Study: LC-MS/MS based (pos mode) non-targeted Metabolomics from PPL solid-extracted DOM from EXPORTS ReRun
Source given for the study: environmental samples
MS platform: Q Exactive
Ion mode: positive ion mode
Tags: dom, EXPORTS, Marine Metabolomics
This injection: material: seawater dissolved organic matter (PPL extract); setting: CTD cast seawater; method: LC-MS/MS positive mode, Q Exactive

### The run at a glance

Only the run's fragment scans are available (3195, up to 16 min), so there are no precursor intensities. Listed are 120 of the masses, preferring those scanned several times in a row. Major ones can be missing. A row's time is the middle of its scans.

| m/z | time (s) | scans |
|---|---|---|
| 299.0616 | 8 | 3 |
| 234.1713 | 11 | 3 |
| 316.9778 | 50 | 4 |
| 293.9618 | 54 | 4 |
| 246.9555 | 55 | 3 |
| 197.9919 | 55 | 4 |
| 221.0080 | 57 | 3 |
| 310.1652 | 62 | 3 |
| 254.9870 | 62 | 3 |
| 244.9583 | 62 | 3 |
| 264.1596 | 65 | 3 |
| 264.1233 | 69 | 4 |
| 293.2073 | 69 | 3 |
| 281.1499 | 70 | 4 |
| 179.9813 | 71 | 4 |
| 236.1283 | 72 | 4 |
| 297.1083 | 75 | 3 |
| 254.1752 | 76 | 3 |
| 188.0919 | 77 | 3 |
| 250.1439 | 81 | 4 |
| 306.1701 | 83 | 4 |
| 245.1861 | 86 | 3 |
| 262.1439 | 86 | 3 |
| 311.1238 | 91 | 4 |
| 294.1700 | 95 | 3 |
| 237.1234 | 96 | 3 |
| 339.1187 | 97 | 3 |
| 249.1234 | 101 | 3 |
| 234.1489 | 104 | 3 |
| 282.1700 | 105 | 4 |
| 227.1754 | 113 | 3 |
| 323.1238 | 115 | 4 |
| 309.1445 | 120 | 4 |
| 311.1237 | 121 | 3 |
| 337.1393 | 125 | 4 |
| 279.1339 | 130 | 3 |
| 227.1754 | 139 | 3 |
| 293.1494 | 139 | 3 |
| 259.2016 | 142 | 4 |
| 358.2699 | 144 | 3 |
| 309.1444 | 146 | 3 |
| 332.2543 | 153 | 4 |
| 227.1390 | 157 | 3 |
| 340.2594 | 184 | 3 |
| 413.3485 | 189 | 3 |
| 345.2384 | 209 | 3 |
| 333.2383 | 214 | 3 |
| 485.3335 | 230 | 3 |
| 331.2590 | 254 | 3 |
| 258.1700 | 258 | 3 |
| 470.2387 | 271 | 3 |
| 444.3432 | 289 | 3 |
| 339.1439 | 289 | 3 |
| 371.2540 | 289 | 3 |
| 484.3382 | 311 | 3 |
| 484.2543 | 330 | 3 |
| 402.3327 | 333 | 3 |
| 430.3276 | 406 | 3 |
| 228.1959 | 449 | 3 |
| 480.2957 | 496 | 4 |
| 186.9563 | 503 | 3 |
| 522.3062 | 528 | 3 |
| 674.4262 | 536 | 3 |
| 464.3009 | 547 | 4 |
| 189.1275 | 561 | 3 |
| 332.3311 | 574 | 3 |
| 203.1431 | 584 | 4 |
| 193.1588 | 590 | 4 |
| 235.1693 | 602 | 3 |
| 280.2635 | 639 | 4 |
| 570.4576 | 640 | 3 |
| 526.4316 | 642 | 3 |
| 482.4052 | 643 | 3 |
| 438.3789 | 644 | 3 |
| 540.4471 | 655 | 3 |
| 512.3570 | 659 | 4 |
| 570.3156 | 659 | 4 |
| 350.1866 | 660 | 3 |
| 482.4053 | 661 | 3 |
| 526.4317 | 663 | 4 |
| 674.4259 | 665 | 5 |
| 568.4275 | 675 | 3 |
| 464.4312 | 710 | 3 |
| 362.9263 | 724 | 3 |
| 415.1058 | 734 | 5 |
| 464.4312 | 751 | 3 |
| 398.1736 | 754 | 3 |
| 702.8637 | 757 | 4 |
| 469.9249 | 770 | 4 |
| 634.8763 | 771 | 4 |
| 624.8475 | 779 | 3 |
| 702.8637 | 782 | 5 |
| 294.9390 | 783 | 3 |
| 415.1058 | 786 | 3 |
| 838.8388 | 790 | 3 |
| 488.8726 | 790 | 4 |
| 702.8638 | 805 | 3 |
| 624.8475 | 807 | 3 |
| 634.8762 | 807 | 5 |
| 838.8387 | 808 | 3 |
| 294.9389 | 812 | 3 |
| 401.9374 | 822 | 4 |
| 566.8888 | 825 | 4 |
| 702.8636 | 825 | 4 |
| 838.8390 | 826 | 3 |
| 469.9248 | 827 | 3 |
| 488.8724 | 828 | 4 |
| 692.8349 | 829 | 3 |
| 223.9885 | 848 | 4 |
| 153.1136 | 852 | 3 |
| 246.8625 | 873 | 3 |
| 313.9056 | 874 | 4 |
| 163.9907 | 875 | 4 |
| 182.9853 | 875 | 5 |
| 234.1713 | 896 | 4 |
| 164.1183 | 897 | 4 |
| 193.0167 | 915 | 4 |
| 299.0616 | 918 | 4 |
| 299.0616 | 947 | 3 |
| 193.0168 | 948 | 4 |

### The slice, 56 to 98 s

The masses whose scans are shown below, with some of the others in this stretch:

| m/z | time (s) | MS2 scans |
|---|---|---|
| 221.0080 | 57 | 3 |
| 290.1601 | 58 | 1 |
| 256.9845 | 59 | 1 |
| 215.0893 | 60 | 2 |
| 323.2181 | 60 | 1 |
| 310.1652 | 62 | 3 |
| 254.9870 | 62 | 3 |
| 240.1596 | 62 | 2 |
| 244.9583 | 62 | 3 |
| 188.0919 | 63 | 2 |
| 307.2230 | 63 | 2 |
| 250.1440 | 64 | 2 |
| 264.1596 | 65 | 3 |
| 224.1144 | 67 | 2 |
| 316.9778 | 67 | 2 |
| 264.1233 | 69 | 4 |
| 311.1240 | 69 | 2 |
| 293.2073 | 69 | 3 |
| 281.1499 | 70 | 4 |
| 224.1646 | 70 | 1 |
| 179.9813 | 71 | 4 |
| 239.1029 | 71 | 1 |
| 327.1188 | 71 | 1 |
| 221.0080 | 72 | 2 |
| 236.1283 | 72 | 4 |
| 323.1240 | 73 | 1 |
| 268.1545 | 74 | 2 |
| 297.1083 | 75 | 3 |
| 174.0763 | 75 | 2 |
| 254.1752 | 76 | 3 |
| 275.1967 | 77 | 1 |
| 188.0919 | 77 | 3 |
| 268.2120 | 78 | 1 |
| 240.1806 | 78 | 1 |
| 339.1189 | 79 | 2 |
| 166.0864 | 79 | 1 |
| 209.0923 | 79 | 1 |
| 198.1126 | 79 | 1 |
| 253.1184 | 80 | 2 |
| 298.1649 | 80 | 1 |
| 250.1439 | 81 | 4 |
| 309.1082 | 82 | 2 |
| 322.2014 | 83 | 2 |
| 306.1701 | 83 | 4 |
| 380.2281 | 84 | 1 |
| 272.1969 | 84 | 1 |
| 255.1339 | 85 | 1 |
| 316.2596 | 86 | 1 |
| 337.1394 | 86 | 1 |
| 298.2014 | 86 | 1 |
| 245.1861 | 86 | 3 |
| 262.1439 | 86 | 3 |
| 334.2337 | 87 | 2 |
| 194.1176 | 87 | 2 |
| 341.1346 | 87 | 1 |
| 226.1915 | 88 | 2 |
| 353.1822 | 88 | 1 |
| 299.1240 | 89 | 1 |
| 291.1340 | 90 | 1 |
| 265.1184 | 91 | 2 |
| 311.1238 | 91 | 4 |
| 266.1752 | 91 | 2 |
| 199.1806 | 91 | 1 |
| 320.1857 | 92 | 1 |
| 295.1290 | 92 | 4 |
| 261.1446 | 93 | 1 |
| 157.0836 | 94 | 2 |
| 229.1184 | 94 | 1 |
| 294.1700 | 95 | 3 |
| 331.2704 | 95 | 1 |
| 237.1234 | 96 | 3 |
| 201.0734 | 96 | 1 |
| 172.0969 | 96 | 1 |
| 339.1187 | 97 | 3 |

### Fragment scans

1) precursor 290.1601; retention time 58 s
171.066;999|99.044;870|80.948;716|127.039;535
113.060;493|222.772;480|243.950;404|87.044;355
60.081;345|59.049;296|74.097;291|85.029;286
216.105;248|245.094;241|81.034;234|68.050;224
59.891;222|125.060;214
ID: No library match. No formula scored well. Fragments with one fitting formula: 171.066 C8H11O4+, 127.039 C6H7O3+, 113.060 C6H9O2+, 99.044 C5H7O2+, 87.044 C4H7O2+, 85.029 C4H5O2+, 81.034 C5H5O+, 74.097 C4H12N+, 68.050 C4H6N+, 60.081 C3H10N+, 59.049 C3H7O+.

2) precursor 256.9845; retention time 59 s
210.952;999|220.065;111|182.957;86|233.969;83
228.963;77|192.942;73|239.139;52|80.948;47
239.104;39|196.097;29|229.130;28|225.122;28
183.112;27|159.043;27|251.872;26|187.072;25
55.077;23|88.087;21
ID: Reads as inorganic or metal-containing ion. Confidence 0.80.

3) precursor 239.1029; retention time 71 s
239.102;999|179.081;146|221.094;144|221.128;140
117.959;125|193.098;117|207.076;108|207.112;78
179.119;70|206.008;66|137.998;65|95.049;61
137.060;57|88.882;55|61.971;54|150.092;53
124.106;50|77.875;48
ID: Ion formula probably C11H15N2O4+. Confidence 0.69.
Fragment ions:
  239.102: C11H15N2O4+ precursor
  221.094: C11H13N2O3+ loss of H2O
  207.076: C10H11N2O3+ loss of CH4O
  193.098: C10H13N2O2+ loss of CH2O2
  179.081: C9H11N2O2+ loss of C2H4O2
  150.092: C9H12NO+ loss of C2H3NO3
  137.060: C8H9O2+
  95.049: C6H7O+

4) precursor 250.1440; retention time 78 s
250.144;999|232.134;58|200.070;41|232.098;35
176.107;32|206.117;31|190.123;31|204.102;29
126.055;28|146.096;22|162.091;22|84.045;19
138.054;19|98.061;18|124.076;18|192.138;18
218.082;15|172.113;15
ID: The ion is C14H20NO3+. Confidence 1.00.
Fragment ions:
  250.144: C14H20NO3+ precursor
  232.134: C14H18NO2+ loss of H2O
  204.102: C12H14NO2+ loss of C2H6O
  192.138: C12H18NO+ loss of C2H2O2
  190.123: C12H16NO+ loss of C2H4O2
  176.107: C11H14NO+ loss of C3H6O2
  172.113: C12H14N+ loss of C2H6O3
  162.091: C10H12NO+ loss of C4H8O2
  146.096: C10H12N+
  138.054: C7H8NO2+
  126.055: C6H8NO2+
  124.076: C7H10NO+
  98.061: C5H8NO+
  84.045: C4H6NO+

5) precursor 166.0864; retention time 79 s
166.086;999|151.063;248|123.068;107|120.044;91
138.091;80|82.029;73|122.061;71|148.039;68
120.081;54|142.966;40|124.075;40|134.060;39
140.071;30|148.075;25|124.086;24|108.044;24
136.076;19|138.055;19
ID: The ion is C9H12NO2+. Confidence 1.00.
Fragment ions:
  166.086: C9H12NO2+ precursor
  151.063: C8H9NO2+•
  140.071: C7H10NO2+ loss of C2H2
  138.091: C8H12NO+ loss of CO
  138.055: C7H8NO2+ loss of C2H4
  136.076: C8H10NO+ loss of CH2O
  134.060: C8H8NO+ loss of CH4O
  124.075: C7H10NO+ loss of C2H2O
  123.068: C7H9NO+•
  122.061: C7H8NO+ loss of C2H4O
  120.081: C8H10N+ loss of CH2O2
  120.044: C7H6NO+ loss of C2H6O
  108.044: C6H6NO+ loss of C3H6O
  82.029: C4H4NO+ loss of C5H8O

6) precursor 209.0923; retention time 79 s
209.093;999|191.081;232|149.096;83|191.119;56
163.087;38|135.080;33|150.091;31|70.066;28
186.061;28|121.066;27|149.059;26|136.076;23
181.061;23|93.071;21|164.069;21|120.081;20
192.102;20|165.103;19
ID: The ion is C10H13N2O3+. Confidence 1.00.
Fragment ions:
  209.093: C10H13N2O3+ precursor
  191.081: C10H11N2O2+ loss of H2O
  181.061: C8H9N2O3+ loss of C2H4
  165.103: C9H13N2O+ loss of CO2
  163.087: C9H11N2O+ loss of CH2O2
  150.091: C9H12NO+ loss of CHNO2
  136.076: C8H10NO+ loss of C2H3NO2
  135.080: C9H11O+ loss of CH2N2O2
  121.066: C8H9O+ loss of C2H4N2O2
  120.081: C8H10N+ loss of C2H3NO3
  93.071: C7H9+
  70.066: C4H8N+
Possible structures for C10H12N2O3 [M+H]+ (probability):
  Allobarbital, C=CCC1(CC=C)C(=O)NC(=O)NC1=O: 36%
  something else: 64%

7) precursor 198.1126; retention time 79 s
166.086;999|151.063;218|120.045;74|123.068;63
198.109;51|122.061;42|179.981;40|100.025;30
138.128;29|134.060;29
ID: C10H16NO3+; most likely C10H15NO3 as [M+H]+. No structure assigned. Confidence 0.97.
Fragment ions:
  166.086: C9H12NO2+ loss of CH4O
  151.063: C8H9NO2+•
  122.061: C7H8NO+ loss of C3H8O2
  120.045: C7H6NO+

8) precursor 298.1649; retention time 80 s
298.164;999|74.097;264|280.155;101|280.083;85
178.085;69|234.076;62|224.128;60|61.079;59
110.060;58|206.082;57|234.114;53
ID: Ion formula probably C15H24NO5+. Confidence 0.72.
Fragment ions:
  298.164: C15H24NO5+ precursor
  280.155: C15H22NO4+ loss of H2O
  234.114: C13H16NO3+
  224.128: C12H18NO3+ loss of C3H6O2
  110.060: C6H8NO+
  74.097: C4H12N+
Possible structures for C15H23NO5 [M+H]+ (probability):
  CCOC(=O)CN1C2CC(=O)CC1CC(C(=O)OCC)C2: 13%
  CCOC(=O)C1=CN2CCCC(C)(O)C2C1C(=O)OCC: 3%
  something else: 84%

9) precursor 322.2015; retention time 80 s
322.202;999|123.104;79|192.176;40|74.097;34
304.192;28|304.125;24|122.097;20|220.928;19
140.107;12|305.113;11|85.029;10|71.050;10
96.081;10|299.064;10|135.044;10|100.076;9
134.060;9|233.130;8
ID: The ion is C18H28NO4+. Confidence 0.98.
Fragment ions:
  322.202: C18H28NO4+ precursor
  304.192: C18H26NO3+ loss of H2O
  192.176: C13H22N+
  140.107: C8H14NO+
  135.044: C8H7O2+
  134.060: C8H8NO+
  122.097: C8H12N+
  100.076: C5H10NO+
  96.081: C6H10N+
  85.029: C4H5O2+
  74.097: C4H12N+
  71.050: C4H7O+

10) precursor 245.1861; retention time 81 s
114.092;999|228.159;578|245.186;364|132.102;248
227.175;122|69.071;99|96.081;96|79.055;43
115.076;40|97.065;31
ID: [M+H]+ of C12H24N2O3; best candidate, uncertain: N-(6-aminohexanoyl)-6-aminohexanoic acid, NCCCCCC(=O)NCCCCCC(=O)O. Confidence 0.59. Class: Fatty Acyls.
Fragment ions:
  245.186: C12H25N2O3+ precursor
  228.159: C12H22NO3+ loss of NH3
  227.175: C12H23N2O2+ loss of H2O
  132.102: C6H14NO2+
  114.092: C6H12NO+
  96.081: C6H10N+
  79.055: C6H7+
  69.071: C5H9+
Possible structures for C12H24N2O3 [M+H]+ (probability):
  N-(6-aminohexanoyl)-6-aminohexanoic acid, NCCCCCC(=O)NCCCCCC(=O)O: 59%
  something else: 41%

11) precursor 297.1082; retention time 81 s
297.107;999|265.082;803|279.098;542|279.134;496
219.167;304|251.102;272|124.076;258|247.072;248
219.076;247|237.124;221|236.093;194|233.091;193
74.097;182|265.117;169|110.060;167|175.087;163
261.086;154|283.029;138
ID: The ion is C13H17N2O6+. A better scan would help confirm this. Confidence 0.92.
Fragment ions:
  297.107: C13H17N2O6+ precursor
  279.098: C13H15N2O5+ loss of H2O
  265.082: C12H13N2O5+ loss of CH4O
  247.072: C12H11N2O4+
  236.093: C12H14NO4+ loss of CH3NO2
  219.076: C11H11N2O3+ loss of C2H6O3
  175.087: C10H11N2O+
  124.076: C7H10NO+
  110.060: C6H8NO+
  74.097: C4H12N+

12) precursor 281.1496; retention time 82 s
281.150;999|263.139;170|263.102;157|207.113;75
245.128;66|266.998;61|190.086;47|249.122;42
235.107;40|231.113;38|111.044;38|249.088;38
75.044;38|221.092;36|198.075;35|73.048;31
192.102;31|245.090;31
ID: The ion is C14H21N2O4+. A better scan would help confirm this.

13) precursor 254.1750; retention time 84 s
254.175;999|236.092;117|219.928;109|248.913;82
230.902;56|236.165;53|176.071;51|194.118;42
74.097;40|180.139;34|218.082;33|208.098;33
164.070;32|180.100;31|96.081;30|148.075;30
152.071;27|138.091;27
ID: The ion is C14H24NO3+. A better scan would help confirm this.

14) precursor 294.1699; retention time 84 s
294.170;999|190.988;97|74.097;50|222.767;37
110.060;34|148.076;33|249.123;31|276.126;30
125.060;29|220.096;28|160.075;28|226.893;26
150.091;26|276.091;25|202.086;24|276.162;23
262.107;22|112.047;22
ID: The ion is C16H24NO4+. A better scan would help confirm this.

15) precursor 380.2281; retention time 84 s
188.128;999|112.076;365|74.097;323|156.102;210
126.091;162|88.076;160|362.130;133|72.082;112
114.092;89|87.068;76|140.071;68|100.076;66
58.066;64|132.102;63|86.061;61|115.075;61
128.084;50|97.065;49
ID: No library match. Ranked ion formulas (unconfirmed): C17H34NO8+, score 0.85. Under C17H34NO8+: peaks explained: 188.128 C9H18NO3+, 156.102 C8H14NO2+, 115.075 C6H11O2+, 97.065 C6H9O+.

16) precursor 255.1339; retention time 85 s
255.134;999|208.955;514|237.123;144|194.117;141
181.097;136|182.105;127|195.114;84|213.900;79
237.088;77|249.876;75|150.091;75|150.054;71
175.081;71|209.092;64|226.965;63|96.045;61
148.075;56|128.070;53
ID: Ion formula probably C12H19N2O4+.

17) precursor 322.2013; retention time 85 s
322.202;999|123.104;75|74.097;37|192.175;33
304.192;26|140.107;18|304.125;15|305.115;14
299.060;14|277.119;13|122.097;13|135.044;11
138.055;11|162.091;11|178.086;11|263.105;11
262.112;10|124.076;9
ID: The ion is C18H28NO4+. Confidence 0.92.
Fragment ions:
  322.202: C18H28NO4+ precursor
  304.192: C18H26NO3+ loss of H2O
  192.175: C13H22N+
  178.086: C10H12NO2+
  162.091: C10H12NO+
  140.107: C8H14NO+
  138.055: C7H8NO2+
  135.044: C8H7O2+
  124.076: C7H10NO+
  122.097: C8H12N+
  74.097: C4H12N+

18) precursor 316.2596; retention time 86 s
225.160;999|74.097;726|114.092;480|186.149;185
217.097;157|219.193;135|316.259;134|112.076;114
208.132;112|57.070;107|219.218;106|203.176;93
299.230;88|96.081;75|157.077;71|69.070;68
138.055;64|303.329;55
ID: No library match. Ranked ion formulas (unconfirmed): C16H34N3O3+, score 0.54. If right, neutral C16H33N3O3, [M+H]+. Under C16H34N3O3+: fragments: 203.176 C10H23N2O2+, 186.149 C10H20NO2+, 138.055 C7H8NO2+, 114.092 C6H12NO+, 112.076 C6H10NO+, 96.081 C6H10N+, 74.097 C4H12N+, 69.070 C5H9+, 57.070 C4H9+.

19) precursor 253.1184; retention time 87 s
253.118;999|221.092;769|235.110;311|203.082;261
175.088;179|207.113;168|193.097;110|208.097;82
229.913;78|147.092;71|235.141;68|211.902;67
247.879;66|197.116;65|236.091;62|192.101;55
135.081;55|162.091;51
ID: C12H17N2O4+; most likely C12H16N2O4 as [M+H]+. No structure assigned. Confidence 0.78.
Fragment ions:
  253.118: C12H17N2O4+ precursor
  221.092: C11H13N2O3+ loss of CH4O
  208.097: C11H14NO3+ loss of CH3NO
  207.113: C11H15N2O2+ loss of CH2O2
  203.082: C11H11N2O2+
  193.097: C10H13N2O2+ loss of C2H4O2
  175.088: C10H11N2O+ loss of C2H6O3
  147.092: C9H11N2+
  135.081: C9H11O+

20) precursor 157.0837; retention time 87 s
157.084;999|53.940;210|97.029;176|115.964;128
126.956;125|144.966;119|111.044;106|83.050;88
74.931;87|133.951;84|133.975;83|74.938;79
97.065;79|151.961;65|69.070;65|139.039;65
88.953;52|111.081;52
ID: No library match. No formula scored well. Fragments with one fitting formula: 111.044 C6H7O2+, 97.029 C5H5O2+, 83.050 C5H7O+.

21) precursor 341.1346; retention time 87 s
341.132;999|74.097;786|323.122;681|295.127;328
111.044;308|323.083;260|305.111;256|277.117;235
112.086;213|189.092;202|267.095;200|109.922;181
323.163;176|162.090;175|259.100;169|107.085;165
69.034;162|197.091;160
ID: Ion formula probably C15H21N2O7+. A better scan would help confirm this.

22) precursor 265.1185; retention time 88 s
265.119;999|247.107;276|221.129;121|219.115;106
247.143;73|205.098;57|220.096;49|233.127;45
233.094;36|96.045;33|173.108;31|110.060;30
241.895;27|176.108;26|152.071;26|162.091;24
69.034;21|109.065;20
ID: The ion is C13H17N2O4+. Confidence 0.99.
Fragment ions:
  265.119: C13H17N2O4+ precursor
  247.107: C13H15N2O3+ loss of H2O
  221.129: C12H17N2O2+ loss of CO2
  205.098: C11H13N2O2+ loss of C2H4O2
  176.108: C11H14NO+ loss of C2H3NO3
  173.108: C11H13N2+ loss of C2H4O4
  162.091: C10H12NO+
  152.071: C8H10NO2+
  110.060: C6H8NO+
  109.065: C7H9O+
  96.045: C5H6NO+
  69.034: C4H5O+

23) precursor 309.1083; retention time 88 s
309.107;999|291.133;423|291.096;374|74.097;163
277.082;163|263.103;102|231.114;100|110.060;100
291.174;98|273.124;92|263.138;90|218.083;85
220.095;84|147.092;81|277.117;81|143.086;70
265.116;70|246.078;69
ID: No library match. No formula scored well. Mass differences fit CH4O to 277.082, CH2O2 to 263.103. Fragments with one fitting formula: 147.092 C9H11N2+, 143.086 C11H11+, 110.060 C6H8NO+, 74.097 C4H12N+.

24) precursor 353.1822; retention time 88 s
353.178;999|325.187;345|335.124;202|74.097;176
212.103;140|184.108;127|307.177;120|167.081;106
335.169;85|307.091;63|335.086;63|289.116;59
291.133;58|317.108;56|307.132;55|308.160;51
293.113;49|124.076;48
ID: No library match. No formula scored well. Mass differences fit CH2O2 to 307.177. Fragments with one fitting formula: 124.076 C7H10NO+.

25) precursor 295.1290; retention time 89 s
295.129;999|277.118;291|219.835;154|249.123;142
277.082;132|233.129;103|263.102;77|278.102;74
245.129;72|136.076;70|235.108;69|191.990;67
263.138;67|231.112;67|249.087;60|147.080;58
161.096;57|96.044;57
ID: Ion formula probably C14H19N2O5+.

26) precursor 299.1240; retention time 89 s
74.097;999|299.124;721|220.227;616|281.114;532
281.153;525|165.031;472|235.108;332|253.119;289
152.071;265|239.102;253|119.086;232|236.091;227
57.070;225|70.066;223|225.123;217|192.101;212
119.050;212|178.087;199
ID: Ion formula probably C13H19N2O6+. Confidence 0.57.
Fragment ions:
  299.124: C13H19N2O6+ precursor
  281.114: C13H17N2O5+ loss of H2O
  253.119: C12H17N2O4+ loss of CH2O2
  236.091: C12H14NO4+ loss of CH5NO2
  235.108: C12H15N2O3+ loss of CH2O2 + H2O
  225.123: C11H17N2O3+ loss of C2H2O3
  178.087: C10H12NO2+
  152.071: C8H10NO2+
  119.086: C9H11+
  119.050: C8H7O+
  74.097: C4H12N+
  70.066: C4H8N+
  57.070: C4H9+

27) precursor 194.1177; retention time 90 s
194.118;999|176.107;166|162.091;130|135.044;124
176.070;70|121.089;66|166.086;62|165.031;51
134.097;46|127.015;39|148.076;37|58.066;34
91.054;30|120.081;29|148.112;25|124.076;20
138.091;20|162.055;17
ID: The ion is C11H16NO2+. Confidence 1.00.
Fragment ions:
  194.118: C11H16NO2+ precursor
  176.107: C11H14NO+ loss of H2O
  166.086: C9H12NO2+ loss of C2H4
  162.091: C10H12NO+ loss of CH4O
  148.112: C10H14N+ loss of CH2O2
  148.076: C9H10NO+ loss of C2H6O
  138.091: C8H12NO+ loss of C3H4O
  135.044: C8H7O2+ loss of C3H9N
  134.097: C9H12N+ loss of C2H4O2
  124.076: C7H10NO+ loss of C4H6O
  121.089: C8H11N+•
  120.081: C8H10N+ loss of C3H6O2
  91.054: C7H7+
  58.066: C3H8N+

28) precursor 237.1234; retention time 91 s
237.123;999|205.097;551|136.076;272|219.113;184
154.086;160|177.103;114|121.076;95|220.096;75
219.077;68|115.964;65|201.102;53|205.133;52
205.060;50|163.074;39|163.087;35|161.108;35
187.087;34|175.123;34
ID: The ion is C12H17N2O3+. Confidence 0.98.
Fragment ions:
  237.123: C12H17N2O3+ precursor
  219.113: C12H15N2O2+ loss of H2O
  205.097: C11H13N2O2+ loss of CH4O
  201.102: C12H13N2O+ loss of 2 H2O
  187.087: C11H11N2O+
  177.103: C10H13N2O+ loss of C2H4O2
  175.123: C11H15N2+ loss of CH2O3
  163.087: C9H11N2O+ loss of C3H6O2
  161.108: C10H13N2+ loss of C2H4O3
  154.086: C8H12NO2+ loss of C4H5NO
  136.076: C8H10NO+
  121.076: C7H9N2+

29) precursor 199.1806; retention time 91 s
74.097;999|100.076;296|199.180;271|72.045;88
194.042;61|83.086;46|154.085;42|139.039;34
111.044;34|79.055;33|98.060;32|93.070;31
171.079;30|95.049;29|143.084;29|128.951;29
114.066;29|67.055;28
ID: C11H23N2O+; most likely C11H22N2O as [M+H]+. No structure assigned. Confidence 0.92. Class: Organic carbonic acids and derivatives.
Fragment ions:
  199.180: C11H23N2O+ precursor
  100.076: C5H10NO+ loss of C6H13N
  83.086: C6H11+
  74.097: C4H12N+
  72.045: C3H6NO+
Possible structures for C11H22N2O [M+H]+ (probability):
  3-cyclohexyl-1,1-diethylurea, CCN(CC)C(=O)NC1CCCCC1: 20%
  something else: 80%

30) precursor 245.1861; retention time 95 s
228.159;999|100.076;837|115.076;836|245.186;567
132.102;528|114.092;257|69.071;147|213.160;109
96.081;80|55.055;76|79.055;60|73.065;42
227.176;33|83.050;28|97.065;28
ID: C12H25N2O3+; most likely C12H24N2O3 as [M+H]+. No structure assigned. Confidence 0.98. Class: Fatty Acyls.
Fragment ions:
  245.186: C12H25N2O3+ precursor
  228.159: C12H22NO3+ loss of NH3
  213.160: C11H21N2O2+ loss of CH4O
  132.102: C6H14NO2+
  115.076: C6H11O2+
  114.092: C6H12NO+
  100.076: C5H10NO+
  96.081: C6H10N+
  79.055: C6H7+
  73.065: C4H9O+
  69.071: C5H9+
  55.055: C4H7+
Possible structures for C12H24N2O3 [M+H]+ (probability):
  N-(6-aminohexanoyl)-6-aminohexanoic acid, NCCCCCC(=O)NCCCCCC(=O)O: 43%
  something else: 57%

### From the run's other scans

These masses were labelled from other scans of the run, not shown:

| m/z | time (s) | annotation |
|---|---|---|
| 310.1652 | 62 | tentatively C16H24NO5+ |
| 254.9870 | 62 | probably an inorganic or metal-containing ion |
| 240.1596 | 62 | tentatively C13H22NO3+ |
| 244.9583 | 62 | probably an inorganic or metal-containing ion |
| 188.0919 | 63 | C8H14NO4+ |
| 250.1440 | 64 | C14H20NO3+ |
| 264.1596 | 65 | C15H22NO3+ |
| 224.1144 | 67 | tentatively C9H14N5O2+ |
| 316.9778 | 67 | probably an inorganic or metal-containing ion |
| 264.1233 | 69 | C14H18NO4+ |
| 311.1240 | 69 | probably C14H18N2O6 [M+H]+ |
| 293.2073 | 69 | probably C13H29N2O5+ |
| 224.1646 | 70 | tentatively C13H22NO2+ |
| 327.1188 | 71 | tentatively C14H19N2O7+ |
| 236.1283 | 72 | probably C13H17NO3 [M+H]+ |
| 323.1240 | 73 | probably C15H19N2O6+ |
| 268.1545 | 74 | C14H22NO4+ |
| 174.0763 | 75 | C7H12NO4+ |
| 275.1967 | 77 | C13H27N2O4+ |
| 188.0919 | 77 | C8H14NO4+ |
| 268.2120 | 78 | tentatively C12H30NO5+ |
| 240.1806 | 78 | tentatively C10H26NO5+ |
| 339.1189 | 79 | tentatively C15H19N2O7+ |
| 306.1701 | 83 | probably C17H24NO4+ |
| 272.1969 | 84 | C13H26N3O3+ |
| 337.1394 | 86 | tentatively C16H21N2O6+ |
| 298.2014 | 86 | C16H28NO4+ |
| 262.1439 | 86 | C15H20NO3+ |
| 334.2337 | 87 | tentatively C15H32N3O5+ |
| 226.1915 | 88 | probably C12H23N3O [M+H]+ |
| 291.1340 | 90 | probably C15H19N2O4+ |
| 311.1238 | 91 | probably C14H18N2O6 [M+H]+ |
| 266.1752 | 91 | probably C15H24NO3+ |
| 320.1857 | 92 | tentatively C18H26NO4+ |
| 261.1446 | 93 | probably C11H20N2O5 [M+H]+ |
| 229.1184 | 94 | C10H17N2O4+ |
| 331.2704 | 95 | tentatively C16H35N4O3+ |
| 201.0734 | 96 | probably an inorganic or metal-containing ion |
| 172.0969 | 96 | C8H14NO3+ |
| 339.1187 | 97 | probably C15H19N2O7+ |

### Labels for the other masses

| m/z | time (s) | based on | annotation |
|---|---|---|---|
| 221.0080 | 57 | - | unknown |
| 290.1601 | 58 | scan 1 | unknown |
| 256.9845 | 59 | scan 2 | probably an inorganic or metal-containing ion |
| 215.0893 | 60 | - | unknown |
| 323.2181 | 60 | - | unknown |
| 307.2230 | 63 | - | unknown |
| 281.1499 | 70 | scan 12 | probably C14H21N2O4+ |
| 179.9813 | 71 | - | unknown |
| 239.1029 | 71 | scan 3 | tentatively C11H15N2O4+ |
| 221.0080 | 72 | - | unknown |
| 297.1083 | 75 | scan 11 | probably C13H17N2O6+ |
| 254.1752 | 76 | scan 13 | probably C14H24NO3+ |
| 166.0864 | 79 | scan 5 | C9H12NO2+ |
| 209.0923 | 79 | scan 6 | C10H13N2O3+ |
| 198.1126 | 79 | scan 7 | probably C10H15NO3 [M+H]+ |
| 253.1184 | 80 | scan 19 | probably C12H16N2O4 [M+H]+ |
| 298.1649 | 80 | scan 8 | tentatively C15H24NO5+ |
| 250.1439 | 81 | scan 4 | C14H20NO3+ |
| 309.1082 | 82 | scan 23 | unknown |
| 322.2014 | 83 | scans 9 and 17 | C18H28NO4+ |
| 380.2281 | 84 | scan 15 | unknown |
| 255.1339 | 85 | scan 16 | tentatively C12H19N2O4+ |
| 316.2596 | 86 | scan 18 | unknown |
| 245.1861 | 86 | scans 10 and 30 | tentatively N-(6-aminohexanoyl)-6-aminohexanoic acid, C12H24N2O3 [M+H]+, usually a lab contaminant |
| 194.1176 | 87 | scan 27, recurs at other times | C11H16NO2+ (perhaps background, or a peak's tail) |
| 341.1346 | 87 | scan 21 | tentatively C15H21N2O7+ |
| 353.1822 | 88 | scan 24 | unknown |
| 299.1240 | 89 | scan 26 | tentatively C13H19N2O6+ |
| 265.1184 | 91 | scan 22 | C13H17N2O4+ |
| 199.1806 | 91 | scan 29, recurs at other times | probably C11H22N2O [M+H]+ (perhaps background, or a peak's tail) |
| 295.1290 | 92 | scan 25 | tentatively C14H19N2O5+ |
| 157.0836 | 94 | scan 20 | unknown |
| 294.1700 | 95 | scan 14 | probably C16H24NO4+ |
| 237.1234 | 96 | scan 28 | C12H17N2O3+ |